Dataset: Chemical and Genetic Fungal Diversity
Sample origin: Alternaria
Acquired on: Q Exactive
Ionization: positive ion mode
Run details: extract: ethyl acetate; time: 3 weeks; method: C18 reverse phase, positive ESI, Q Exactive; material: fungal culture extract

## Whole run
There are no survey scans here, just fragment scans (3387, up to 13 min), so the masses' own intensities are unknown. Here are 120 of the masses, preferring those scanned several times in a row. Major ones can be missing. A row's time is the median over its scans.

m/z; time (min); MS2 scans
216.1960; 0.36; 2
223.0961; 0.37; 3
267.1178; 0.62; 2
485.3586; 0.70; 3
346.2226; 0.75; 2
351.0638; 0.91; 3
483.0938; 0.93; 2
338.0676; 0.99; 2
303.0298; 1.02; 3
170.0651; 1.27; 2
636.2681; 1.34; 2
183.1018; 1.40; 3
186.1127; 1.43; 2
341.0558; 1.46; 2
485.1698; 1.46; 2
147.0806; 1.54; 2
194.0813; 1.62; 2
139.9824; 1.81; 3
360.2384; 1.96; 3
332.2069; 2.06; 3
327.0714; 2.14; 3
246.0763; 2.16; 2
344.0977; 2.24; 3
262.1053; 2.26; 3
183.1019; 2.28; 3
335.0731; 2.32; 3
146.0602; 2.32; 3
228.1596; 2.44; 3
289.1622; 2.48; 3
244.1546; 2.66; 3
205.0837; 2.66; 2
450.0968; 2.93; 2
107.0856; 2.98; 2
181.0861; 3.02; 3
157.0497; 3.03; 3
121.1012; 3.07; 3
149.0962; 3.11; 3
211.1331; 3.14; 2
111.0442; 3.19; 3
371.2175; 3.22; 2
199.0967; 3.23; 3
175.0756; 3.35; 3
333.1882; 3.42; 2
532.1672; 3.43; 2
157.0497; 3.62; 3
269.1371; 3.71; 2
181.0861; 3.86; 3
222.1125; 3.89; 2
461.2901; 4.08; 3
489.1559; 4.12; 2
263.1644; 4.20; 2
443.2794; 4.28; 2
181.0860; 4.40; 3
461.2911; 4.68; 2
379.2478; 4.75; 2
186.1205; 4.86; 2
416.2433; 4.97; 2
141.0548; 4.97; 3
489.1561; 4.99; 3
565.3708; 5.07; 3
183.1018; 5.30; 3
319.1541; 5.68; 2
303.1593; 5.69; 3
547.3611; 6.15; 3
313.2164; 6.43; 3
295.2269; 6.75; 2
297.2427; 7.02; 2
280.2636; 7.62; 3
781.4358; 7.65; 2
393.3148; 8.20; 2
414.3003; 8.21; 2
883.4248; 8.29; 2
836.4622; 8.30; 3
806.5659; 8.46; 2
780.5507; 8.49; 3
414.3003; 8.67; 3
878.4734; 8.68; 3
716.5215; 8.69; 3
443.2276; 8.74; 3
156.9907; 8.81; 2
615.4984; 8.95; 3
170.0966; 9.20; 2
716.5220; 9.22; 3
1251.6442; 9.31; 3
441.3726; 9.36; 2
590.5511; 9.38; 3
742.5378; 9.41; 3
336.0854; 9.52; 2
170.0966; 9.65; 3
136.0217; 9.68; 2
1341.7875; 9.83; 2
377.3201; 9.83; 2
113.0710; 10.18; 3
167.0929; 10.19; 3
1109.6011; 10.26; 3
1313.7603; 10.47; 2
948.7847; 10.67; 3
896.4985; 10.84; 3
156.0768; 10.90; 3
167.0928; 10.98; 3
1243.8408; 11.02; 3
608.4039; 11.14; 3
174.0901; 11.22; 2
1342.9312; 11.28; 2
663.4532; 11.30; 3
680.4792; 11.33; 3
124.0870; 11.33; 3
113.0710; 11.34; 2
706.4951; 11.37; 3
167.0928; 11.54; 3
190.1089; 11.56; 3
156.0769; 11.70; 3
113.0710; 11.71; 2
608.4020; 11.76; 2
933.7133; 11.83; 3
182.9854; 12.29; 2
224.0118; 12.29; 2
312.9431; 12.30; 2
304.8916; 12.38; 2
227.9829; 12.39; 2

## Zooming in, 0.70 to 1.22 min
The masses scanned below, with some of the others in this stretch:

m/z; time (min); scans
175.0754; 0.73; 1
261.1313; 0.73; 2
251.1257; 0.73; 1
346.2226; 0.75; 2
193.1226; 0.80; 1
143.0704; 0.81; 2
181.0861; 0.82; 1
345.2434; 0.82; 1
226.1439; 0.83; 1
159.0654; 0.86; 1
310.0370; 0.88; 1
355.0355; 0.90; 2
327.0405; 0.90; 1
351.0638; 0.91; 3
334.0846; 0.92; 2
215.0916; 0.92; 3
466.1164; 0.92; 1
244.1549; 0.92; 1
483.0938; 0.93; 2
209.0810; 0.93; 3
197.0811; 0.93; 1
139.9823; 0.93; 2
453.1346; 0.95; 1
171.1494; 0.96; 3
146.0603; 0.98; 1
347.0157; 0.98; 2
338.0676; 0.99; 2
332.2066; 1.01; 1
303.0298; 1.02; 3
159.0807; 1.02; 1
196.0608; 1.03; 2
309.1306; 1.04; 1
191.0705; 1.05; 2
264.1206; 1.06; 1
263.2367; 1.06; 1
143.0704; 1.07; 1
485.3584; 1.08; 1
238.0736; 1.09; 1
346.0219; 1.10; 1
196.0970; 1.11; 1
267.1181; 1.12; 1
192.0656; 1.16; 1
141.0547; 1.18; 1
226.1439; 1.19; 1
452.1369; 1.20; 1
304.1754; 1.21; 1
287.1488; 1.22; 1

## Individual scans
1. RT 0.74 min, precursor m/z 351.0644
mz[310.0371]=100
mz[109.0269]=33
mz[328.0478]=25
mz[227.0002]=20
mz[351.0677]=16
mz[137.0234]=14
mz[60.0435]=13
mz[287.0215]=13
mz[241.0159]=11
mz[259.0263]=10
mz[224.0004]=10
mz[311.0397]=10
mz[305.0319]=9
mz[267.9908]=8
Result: Likely iron adduct ion: FeC14H19N2O5+.

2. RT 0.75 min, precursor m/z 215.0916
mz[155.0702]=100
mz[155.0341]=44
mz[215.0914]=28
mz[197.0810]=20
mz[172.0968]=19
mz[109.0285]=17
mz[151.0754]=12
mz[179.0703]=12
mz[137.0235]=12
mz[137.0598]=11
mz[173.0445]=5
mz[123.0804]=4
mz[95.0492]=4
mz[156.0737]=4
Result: Likely formula C10H14O5 ([M+H]+, ion C10H15O5+).
Peak assignments: 215.0914: C10H15O5+ precursor; 197.0810: C10H13O4+ (loss of H2O); 179.0703: C10H11O3+ (loss of 2 H2O); 173.0445: C7H9O5+ (loss of C3H6); 155.0702: C8H11O3+ (loss of C2H4O2); 155.0341: C7H7O4+ (loss of C3H8O); 151.0754: C9H11O2+ (loss of CH2O2 + H2O); 137.0598: C8H9O2+ (loss of C2H6O3); 137.0235: C7H5O3+; 123.0804: C8H11O+ (loss of C2H4O4); 109.0285: C6H5O2+

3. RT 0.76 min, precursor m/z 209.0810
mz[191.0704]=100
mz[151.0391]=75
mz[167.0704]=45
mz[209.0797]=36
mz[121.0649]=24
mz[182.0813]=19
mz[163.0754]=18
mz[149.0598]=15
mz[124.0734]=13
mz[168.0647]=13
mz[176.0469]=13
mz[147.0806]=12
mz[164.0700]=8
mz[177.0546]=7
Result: Ion formula C11H13O4+; adduct and structure open.
Peak assignments: 209.0797: C11H13O4+ precursor; 191.0704: C11H11O3+ (loss of H2O); 177.0546: C10H9O3+ (loss of CH4O); 176.0469: C10H8O3+•; 167.0704: C9H11O3+ (loss of C2H2O); 163.0754: C10H11O2+ (loss of CH2O2); 151.0391: C8H7O3+ (loss of C3H6O); 149.0598: C9H9O2+ (loss of C2H4O2); 147.0806: C10H11O+ (loss of CH2O3); 121.0649: C8H9O+ (loss of C3H4O3)

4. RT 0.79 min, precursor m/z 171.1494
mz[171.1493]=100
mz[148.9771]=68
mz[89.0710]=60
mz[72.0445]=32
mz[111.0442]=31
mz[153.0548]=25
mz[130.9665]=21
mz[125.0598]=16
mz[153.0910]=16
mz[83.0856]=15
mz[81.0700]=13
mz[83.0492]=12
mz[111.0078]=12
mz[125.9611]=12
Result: Best ion formula, uncertain: C9H19N2O+.

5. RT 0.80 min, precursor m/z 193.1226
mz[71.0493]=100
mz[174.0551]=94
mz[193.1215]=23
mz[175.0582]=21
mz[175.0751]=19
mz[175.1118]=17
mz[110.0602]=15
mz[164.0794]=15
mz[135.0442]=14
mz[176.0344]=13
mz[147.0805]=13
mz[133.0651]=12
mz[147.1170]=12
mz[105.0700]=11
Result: Ion formula C12H17O2+; adduct and structure open. Possibly formed in the source.
Peak assignments: 193.1215: C12H17O2+ precursor; 175.1118: C12H15O+ (loss of H2O); 147.1170: C11H15+ (loss of CH2O2); 147.0805: C10H11O+ (loss of C2H6O); 135.0442: C8H7O2+ (loss of C4H10); 133.0651: C9H9O+ (loss of C3H8O); 105.0700: C8H9+ (loss of C4H8O2); 71.0493: C4H7O+

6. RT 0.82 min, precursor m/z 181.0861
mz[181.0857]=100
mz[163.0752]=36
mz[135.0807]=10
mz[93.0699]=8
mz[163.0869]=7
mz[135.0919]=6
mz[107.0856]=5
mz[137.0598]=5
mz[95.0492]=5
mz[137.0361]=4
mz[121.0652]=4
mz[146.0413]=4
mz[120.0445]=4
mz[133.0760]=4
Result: Ion formula C10H13O3+; adduct and structure open.
Peak assignments: 181.0857: C10H13O3+ precursor; 163.0752: C10H11O2+ (loss of H2O); 137.0598: C8H9O2+ (loss of C2H4O); 135.0807: C9H11O+ (loss of CH2O2); 121.0652: C8H9O+ (loss of C2H4O2); 107.0856: C8H11+ (loss of C2H2O3); 95.0492: C6H7O+ (loss of C4H6O2); 93.0699: C7H9+ (loss of C3H4O3)

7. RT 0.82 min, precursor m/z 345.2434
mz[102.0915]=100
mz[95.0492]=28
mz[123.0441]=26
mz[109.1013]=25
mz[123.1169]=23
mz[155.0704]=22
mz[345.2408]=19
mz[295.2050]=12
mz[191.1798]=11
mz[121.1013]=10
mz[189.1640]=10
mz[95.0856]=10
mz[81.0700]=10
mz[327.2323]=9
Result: Ion formula C22H33O3+; adduct and structure open. Class: Prenol lipids.
Peak assignments: 345.2408: C22H33O3+ precursor; 327.2323: C22H31O2+ (loss of H2O); 295.2050: C21H27O+; 191.1798: C14H23+; 189.1640: C14H21+; 155.0704: C8H11O3+; 123.1169: C9H15+; 123.0441: C7H7O2+; 121.1013: C9H13+; 109.1013: C8H13+; 95.0856: C7H11+; 95.0492: C6H7O+; 81.0700: C6H9+

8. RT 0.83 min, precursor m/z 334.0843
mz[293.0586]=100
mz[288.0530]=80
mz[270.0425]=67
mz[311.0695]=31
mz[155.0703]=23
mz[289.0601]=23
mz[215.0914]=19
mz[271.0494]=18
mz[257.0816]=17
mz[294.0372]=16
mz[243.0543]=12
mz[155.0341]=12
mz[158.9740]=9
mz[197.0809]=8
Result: Reads as metal adduct ion.

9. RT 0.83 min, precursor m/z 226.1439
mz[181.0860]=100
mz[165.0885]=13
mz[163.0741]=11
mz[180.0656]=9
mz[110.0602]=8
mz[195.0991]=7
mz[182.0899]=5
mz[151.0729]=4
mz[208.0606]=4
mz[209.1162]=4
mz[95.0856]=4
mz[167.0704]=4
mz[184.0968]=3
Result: Best ion formula, uncertain: C12H20NO3+.
Peak assignments: 181.0860: C10H13O3+ (loss of C2H7N); 110.0602: C6H8NO+

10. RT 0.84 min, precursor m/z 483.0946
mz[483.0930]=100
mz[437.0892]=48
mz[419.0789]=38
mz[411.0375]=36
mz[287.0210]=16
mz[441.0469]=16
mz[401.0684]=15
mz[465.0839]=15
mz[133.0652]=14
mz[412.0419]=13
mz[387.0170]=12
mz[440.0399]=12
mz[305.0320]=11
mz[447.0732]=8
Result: Neutral losses: H2O to 465.0839, C3H6 to 441.0469, CH2O2 to 437.0892, CH2O2 + H2O to 419.0789.

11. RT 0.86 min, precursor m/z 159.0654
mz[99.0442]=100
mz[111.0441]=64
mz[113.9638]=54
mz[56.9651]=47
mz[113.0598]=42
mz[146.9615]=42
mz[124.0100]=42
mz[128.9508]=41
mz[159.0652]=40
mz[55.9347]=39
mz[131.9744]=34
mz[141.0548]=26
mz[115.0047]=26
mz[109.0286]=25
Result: Likely formula C7H10O4 ([M+H]+, ion C7H11O4+). Some main peaks are unassigned, so the spectrum may be mixed.

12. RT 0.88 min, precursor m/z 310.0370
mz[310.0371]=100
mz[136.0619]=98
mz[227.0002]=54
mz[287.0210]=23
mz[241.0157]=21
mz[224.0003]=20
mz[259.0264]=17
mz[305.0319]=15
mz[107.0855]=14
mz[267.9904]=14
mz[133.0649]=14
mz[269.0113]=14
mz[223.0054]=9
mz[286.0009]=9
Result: Neutral losses: C3H6 to 267.9904. Low-mass fragments fit 136.0619 C5H6N5+, 107.0855 C8H11+.

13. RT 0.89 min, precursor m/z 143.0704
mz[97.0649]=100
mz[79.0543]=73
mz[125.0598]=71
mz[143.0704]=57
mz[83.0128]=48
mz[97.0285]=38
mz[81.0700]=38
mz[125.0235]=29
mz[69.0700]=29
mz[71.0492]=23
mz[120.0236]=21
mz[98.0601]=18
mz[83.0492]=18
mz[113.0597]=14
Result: Ion formula C7H11O3+; adduct and structure open.
Peak assignments: 143.0704: C7H11O3+ precursor; 125.0598: C7H9O2+ (loss of H2O); 113.0597: C6H9O2+ (loss of CH2O); 97.0649: C6H9O+ (loss of CH2O2); 97.0285: C5H5O2+ (loss of C2H6O); 83.0492: C5H7O+ (loss of C2H4O2); 83.0128: C4H3O2+ (loss of C3H8O); 81.0700: C6H9+ (loss of CH2O3); 79.0543: C6H7+ (loss of CH2O2 + H2O); 71.0492: C4H7O+ (loss of C3H4O2); 69.0700: C5H9+ (loss of C2H2O3)

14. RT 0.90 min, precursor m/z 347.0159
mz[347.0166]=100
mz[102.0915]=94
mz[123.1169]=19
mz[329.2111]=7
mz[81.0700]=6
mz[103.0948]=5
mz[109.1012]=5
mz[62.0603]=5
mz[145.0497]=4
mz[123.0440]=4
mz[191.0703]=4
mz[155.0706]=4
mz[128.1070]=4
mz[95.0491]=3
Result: Tentative formulas, best first: C13H17BrClN2O2+, score 0.14. Low-mass fragments fit 123.1169 C9H15+, 109.1012 C8H13+, 102.0915 C5H12NO+, 81.0700 C6H9+, 62.0603 C2H8NO+.

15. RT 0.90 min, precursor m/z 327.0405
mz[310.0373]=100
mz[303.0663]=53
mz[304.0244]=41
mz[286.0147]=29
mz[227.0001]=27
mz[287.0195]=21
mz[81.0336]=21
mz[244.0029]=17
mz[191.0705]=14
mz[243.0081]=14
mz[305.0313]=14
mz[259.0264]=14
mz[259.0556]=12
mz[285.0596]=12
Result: Low-mass fragments fit 81.0336 C5H5O+.

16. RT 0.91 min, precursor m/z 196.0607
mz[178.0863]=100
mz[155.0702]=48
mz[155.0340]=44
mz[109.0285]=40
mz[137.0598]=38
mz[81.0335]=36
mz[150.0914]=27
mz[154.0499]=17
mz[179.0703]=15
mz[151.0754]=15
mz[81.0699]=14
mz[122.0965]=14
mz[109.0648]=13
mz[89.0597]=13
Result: Ion formula C9H10NO4+; adduct and structure open.

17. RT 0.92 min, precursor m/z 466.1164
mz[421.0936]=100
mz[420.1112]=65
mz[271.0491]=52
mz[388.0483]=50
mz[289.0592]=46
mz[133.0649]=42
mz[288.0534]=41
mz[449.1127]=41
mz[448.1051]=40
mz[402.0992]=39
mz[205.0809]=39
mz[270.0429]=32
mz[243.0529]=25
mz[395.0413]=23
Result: Neutral losses: H2O to 448.1051, CH2O2 to 420.1112.

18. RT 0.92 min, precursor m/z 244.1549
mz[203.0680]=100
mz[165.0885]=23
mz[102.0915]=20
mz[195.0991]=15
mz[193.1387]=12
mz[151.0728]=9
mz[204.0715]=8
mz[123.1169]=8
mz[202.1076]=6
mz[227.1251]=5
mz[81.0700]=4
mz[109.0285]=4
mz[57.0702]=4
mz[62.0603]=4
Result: Ion formula C12H22NO4+; adduct and structure open. A better scan would help confirm this. Some main peaks are unassigned, so the spectrum may be mixed.

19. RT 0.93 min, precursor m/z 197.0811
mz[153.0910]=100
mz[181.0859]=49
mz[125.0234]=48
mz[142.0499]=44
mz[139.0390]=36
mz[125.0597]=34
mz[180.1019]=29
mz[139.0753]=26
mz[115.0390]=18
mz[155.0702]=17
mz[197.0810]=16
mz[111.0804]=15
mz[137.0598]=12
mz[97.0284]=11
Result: Ion formula C10H13O4+; adduct and structure open.
Peak assignments: 197.0810: C10H13O4+ precursor; 155.0702: C8H11O3+ (loss of C2H2O); 153.0910: C9H13O2+ (loss of CO2); 139.0753: C8H11O2+ (loss of C2H2O2); 139.0390: C7H7O3+ (loss of C3H6O); 137.0598: C8H9O2+ (loss of C2H4O2); 125.0597: C7H9O2+ (loss of C3H4O2); 125.0234: C6H5O3+ (loss of C4H8O); 115.0390: C5H7O3+ (loss of C5H6O); 111.0804: C7H11O+ (loss of C3H2O3); 97.0284: C5H5O2+

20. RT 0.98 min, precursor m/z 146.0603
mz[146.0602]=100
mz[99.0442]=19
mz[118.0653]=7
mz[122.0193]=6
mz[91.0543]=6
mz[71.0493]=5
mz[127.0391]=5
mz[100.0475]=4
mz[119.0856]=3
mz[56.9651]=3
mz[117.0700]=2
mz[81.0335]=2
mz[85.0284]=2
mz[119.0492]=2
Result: Best ion formula, uncertain: C9H8NO+.

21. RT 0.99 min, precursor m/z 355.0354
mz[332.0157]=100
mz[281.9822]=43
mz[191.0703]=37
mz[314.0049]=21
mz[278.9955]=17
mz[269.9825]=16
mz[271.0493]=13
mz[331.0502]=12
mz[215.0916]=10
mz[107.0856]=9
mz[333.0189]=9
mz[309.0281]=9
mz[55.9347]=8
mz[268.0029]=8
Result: Reads as metal adduct ion.

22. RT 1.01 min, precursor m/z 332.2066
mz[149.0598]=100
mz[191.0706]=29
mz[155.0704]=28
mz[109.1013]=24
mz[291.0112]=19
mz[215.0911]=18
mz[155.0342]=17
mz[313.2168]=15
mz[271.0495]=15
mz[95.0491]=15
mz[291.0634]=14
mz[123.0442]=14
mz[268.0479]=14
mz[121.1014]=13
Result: Best ion formula, uncertain: C16H30NO6+.
Peak assignments: 215.0911: C10H15O5+; 155.0704: C8H11O3+; 155.0342: C7H7O4+; 149.0598: C9H9O2+; 123.0442: C7H7O2+; 121.1014: C9H13+; 109.1013: C8H13+; 95.0491: C6H7O+

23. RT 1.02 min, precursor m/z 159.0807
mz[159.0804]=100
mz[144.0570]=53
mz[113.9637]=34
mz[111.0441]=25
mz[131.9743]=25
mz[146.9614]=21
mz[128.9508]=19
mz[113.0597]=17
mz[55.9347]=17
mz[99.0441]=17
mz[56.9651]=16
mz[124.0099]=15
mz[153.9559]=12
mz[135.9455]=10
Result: Likely formula C11H10O ([M+H]+, ion C11H11O+). Some main peaks are unassigned, so the spectrum may be mixed.

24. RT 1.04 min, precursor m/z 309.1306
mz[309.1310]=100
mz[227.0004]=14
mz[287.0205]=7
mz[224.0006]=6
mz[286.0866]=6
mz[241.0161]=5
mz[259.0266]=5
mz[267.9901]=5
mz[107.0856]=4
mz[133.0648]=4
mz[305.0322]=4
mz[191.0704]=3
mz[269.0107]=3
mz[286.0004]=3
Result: Reads as metal adduct ion.

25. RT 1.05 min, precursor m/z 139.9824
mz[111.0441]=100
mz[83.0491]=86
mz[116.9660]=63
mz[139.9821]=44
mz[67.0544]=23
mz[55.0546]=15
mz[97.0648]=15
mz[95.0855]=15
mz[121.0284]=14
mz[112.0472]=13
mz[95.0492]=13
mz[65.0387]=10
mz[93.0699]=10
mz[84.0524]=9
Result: Unknown.

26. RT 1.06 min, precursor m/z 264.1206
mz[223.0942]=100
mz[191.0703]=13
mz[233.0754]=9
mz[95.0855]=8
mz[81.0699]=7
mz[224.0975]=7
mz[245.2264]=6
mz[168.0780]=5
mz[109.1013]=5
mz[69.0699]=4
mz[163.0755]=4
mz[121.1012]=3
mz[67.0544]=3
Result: Best ion formula, uncertain: C12H19NNaO4+.
Peak assignments: 223.0942: C10H16NaO4+ (loss of C2H3N); 191.0703: C11H11O3+; 109.1013: C8H13+; 95.0855: C7H11+; 81.0699: C6H9+

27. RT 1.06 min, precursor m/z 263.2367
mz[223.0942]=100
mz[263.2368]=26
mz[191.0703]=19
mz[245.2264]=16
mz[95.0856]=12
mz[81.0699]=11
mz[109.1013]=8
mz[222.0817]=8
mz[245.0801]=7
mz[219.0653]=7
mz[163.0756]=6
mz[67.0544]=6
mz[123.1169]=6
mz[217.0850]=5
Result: Ion formula C18H31O+; adduct and structure open. Some main peaks are unassigned, so the spectrum may be mixed.

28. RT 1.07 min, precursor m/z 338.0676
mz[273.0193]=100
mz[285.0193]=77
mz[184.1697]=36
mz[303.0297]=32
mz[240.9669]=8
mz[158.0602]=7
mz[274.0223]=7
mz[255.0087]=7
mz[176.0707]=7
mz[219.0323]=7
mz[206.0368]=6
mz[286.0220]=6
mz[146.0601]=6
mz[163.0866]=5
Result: Likely formula C12H14Cl2N2O4 ([M+NH4]+, ion C12H18Cl2N3O4+). Class: Benzene and substituted derivatives.
Peak assignments: 303.0297: C12H13Cl2N2O3+ (loss of H2O + NH3); 285.0193: C12H11Cl2N2O2+ (loss of 2 H2O + NH3); 273.0193: C11H11Cl2N2O2+; 255.0087: C11H9Cl2N2O+; 219.0323: C11H8ClN2O+; 206.0368: C11H9ClNO+; 176.0707: C10H10NO2+; 163.0866: C9H11N2O+; 158.0602: C10H8NO+; 146.0601: C9H8NO+
Candidates for C12H14Cl2N2O4 [M+NH4]+, with the chance of each: NC(=O)c1ccc(C(O)C(CO)NC(=O)C(Cl)Cl)cc1 (0.18); O=CNc1ccc(C(O)C(CO)NC(=O)C(Cl)Cl)cc1 (in silico) (0.12); not listed (0.70)

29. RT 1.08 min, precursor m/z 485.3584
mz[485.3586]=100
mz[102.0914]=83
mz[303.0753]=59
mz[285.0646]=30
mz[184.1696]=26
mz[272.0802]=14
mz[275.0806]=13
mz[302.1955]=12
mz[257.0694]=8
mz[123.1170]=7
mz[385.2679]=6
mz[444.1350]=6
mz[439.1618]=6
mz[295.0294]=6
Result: Best ion formula, uncertain: C26H49N2O6+. A better scan would help confirm this.
Peak assignments: 485.3586: C26H49N2O6+ precursor; 302.1955: C15H28NO5+; 184.1696: C11H22NO+; 123.1170: C9H15+; 102.0914: C5H12NO+
Candidates for C26H48N2O6 [M+H]+, with the chance of each: CC(O)N1C(C)(C)CC(OC(=O)CCC(=O)OC2CC(C)(C)N(C(C)O)C(C)(C)C2)CC1(C)C (0.14); CC1(C)CC(OC(=O)CCC(=O)OC2CC(C)(C)N(CCO)C(C)(C)C2)CC(C)(C)N1CCO (0.10); CCON1C(C)(C)CC(OC(=O)CCC(=O)OC2CC(C)(C)N(OCC)C(C)(C)C2)CC1(C)C (0.10); CC1(C)CC(C(CC(=O)O)(C(=O)O)C2CC(C)(C)N(CCO)C(C)(C)C2)CC(C)(C)N1CCO (0.04); not listed (0.62)

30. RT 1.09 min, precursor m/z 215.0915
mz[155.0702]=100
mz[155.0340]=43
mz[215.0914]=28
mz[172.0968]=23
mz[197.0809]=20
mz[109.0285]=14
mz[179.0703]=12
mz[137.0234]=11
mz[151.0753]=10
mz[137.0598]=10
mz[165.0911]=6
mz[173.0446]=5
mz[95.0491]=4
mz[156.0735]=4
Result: Likely formula C10H14O5 ([M+H]+, ion C10H15O5+).
Peak assignments: 215.0914: C10H15O5+ precursor; 197.0809: C10H13O4+ (loss of H2O); 179.0703: C10H11O3+ (loss of 2 H2O); 173.0446: C7H9O5+ (loss of C3H6); 155.0702: C8H11O3+ (loss of C2H4O2); 155.0340: C7H7O4+ (loss of C3H8O); 151.0753: C9H11O2+ (loss of CH2O2 + H2O); 137.0598: C8H9O2+ (loss of C2H6O3); 137.0234: C7H5O3+; 109.0285: C6H5O2+; 95.0491: C6H7O+

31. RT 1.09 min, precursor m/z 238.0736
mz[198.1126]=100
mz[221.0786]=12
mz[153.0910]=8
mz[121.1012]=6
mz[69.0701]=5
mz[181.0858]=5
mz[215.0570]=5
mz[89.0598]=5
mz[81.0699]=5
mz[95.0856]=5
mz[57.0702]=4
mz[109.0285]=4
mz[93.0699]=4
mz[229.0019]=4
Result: Low-mass fragments fit 121.1012 C9H13+, 89.0598 C4H9O2+, 69.0701 C5H9+.

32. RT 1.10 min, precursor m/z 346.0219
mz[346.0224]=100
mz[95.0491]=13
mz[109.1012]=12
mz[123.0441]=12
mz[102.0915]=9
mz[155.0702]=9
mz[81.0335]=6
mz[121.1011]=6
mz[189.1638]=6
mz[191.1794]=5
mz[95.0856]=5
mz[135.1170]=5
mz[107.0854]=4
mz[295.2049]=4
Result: Tentative formulas, best first: C10H15NNaO7P2+, score 0.25. Low-mass fragments fit 155.0702 C8H11O3+, 135.1170 C10H15+, 123.0441 C7H7O2+, 121.1011 C9H13+, 109.1012 C8H13+, 107.0854 C8H11+, 102.0915 C5H12NO+, 95.0856 C7H11+, 95.0491 C6H7O+, 81.0335 C5H5O+.

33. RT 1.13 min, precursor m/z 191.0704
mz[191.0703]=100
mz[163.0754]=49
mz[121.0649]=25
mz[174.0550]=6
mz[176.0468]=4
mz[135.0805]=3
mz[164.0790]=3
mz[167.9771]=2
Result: Ion formula C11H11O3+; adduct and structure open.
Peak assignments: 191.0703: C11H11O3+ precursor; 163.0754: C10H11O2+ (loss of CO); 135.0805: C9H11O+ (loss of C2O2); 121.0649: C8H9O+ (loss of C3H2O2)

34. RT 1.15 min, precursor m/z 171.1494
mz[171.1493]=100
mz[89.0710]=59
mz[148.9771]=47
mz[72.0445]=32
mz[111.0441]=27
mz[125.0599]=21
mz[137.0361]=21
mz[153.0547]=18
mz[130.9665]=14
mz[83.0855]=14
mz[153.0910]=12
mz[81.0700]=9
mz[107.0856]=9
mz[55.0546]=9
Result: Best ion formula, uncertain: C9H19N2O+.

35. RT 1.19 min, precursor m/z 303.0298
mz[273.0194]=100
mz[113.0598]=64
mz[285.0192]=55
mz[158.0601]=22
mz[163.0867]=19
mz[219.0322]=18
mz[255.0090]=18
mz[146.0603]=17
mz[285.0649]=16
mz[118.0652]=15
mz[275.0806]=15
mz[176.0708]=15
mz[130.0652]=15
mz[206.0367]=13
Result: Elutes with scan 28, and the two masses fit one molecule, C12H14Cl2N2O4, as [M+NH4]+ there and [M+H-H2O]+ here. That would make the ion C12H13Cl2N2O3+.
Peak assignments: 285.0192: C12H11Cl2N2O2+ (loss of H2O); 273.0194: C11H11Cl2N2O2+ (loss of CH2O); 255.0090: C11H9Cl2N2O+ (loss of CH4O2); 219.0322: C11H8ClN2O+; 206.0367: C11H9ClNO+ (loss of CH4ClNO2); 176.0708: C10H10NO2+; 163.0867: C9H11N2O+; 158.0601: C10H8NO+; 146.0603: C9H8NO+; 130.0652: C9H8N+; 118.0652: C8H8N+; 113.0598: C6H9O2+

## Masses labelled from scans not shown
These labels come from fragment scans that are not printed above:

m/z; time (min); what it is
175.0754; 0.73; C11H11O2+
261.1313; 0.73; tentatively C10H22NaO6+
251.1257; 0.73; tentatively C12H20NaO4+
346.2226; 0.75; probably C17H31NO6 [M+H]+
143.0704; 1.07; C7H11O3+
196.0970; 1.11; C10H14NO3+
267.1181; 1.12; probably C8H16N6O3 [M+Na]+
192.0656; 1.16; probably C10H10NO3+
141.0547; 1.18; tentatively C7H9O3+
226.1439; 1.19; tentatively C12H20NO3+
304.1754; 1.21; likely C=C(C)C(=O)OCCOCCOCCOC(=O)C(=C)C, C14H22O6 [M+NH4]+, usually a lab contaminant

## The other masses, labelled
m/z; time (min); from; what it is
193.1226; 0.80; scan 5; C12H17O2+
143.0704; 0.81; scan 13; C7H11O3+
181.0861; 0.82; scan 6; C10H13O3+
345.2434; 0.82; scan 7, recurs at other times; C22H33O3+ (perhaps background, or a peak's tail)
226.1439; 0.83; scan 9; tentatively C12H20NO3+
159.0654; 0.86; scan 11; probably C7H10O4 [M+H]+ (the spectrum may be mixed)
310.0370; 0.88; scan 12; not assigned
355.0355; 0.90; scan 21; probably a metal adduct ion
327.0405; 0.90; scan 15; not assigned
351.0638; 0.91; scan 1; probably an iron adduct ion
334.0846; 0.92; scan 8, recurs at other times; probably a metal adduct ion (perhaps background, or a peak's tail)
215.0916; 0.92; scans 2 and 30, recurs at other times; probably C10H14O5 [M+H]+ (perhaps background, or a peak's tail)
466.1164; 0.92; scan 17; not assigned
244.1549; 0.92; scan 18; probably C12H22NO4+ (the spectrum may be mixed)
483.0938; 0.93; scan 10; not assigned
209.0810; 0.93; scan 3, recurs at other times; C11H13O4+ (perhaps background, or a peak's tail)
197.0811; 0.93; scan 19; C10H13O4+
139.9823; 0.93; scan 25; not assigned
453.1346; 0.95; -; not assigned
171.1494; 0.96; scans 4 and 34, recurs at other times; tentatively C9H19N2O+ (perhaps background, or a peak's tail)
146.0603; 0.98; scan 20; tentatively C9H8NO+
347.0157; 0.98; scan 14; not assigned
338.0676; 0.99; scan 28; probably C12H14Cl2N2O4 [M+NH4]+
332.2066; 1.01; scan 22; tentatively C16H30NO6+
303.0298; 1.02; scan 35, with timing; probably [M+H-H2O]+ of the molecule that gives 338.0676 (C12H14Cl2N2O4)
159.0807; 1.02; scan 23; probably C11H10O [M+H]+ (the spectrum may be mixed)
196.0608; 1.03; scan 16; probably C9H10NO4+
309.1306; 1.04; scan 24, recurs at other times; probably a metal adduct ion (perhaps background, or a peak's tail)
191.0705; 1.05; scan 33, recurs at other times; C11H11O3+ (perhaps background, or a peak's tail)
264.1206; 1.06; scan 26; tentatively C12H19NNaO4+
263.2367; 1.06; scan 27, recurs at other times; probably C18H31O+ (the spectrum may be mixed) (perhaps background, or a peak's tail)
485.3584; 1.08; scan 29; tentatively C26H49N2O6+
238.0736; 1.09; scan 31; not assigned
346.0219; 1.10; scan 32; not assigned
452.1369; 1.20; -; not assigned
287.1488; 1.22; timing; probably [M+H]+ of the molecule that gives 304.1754 (likely C=C(C)C(=O)OCCOCCOCCOC(=O)C(=C)C), usually a lab contaminant

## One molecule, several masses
- At 0.99 min, 2 masses probably come from one molecule, C12H14Cl2N2O4: 338.0676 [M+NH4]+ and 303.0298 [M+H-H2O]+.
- At 1.21 min, 2 masses probably come from one molecule, likely C=C(C)C(=O)OCCOCCOCCOC(=O)C(=C)C (C14H22O6), usually a lab contaminant: 304.1754 [M+NH4]+ and 287.1488 [M+H]+.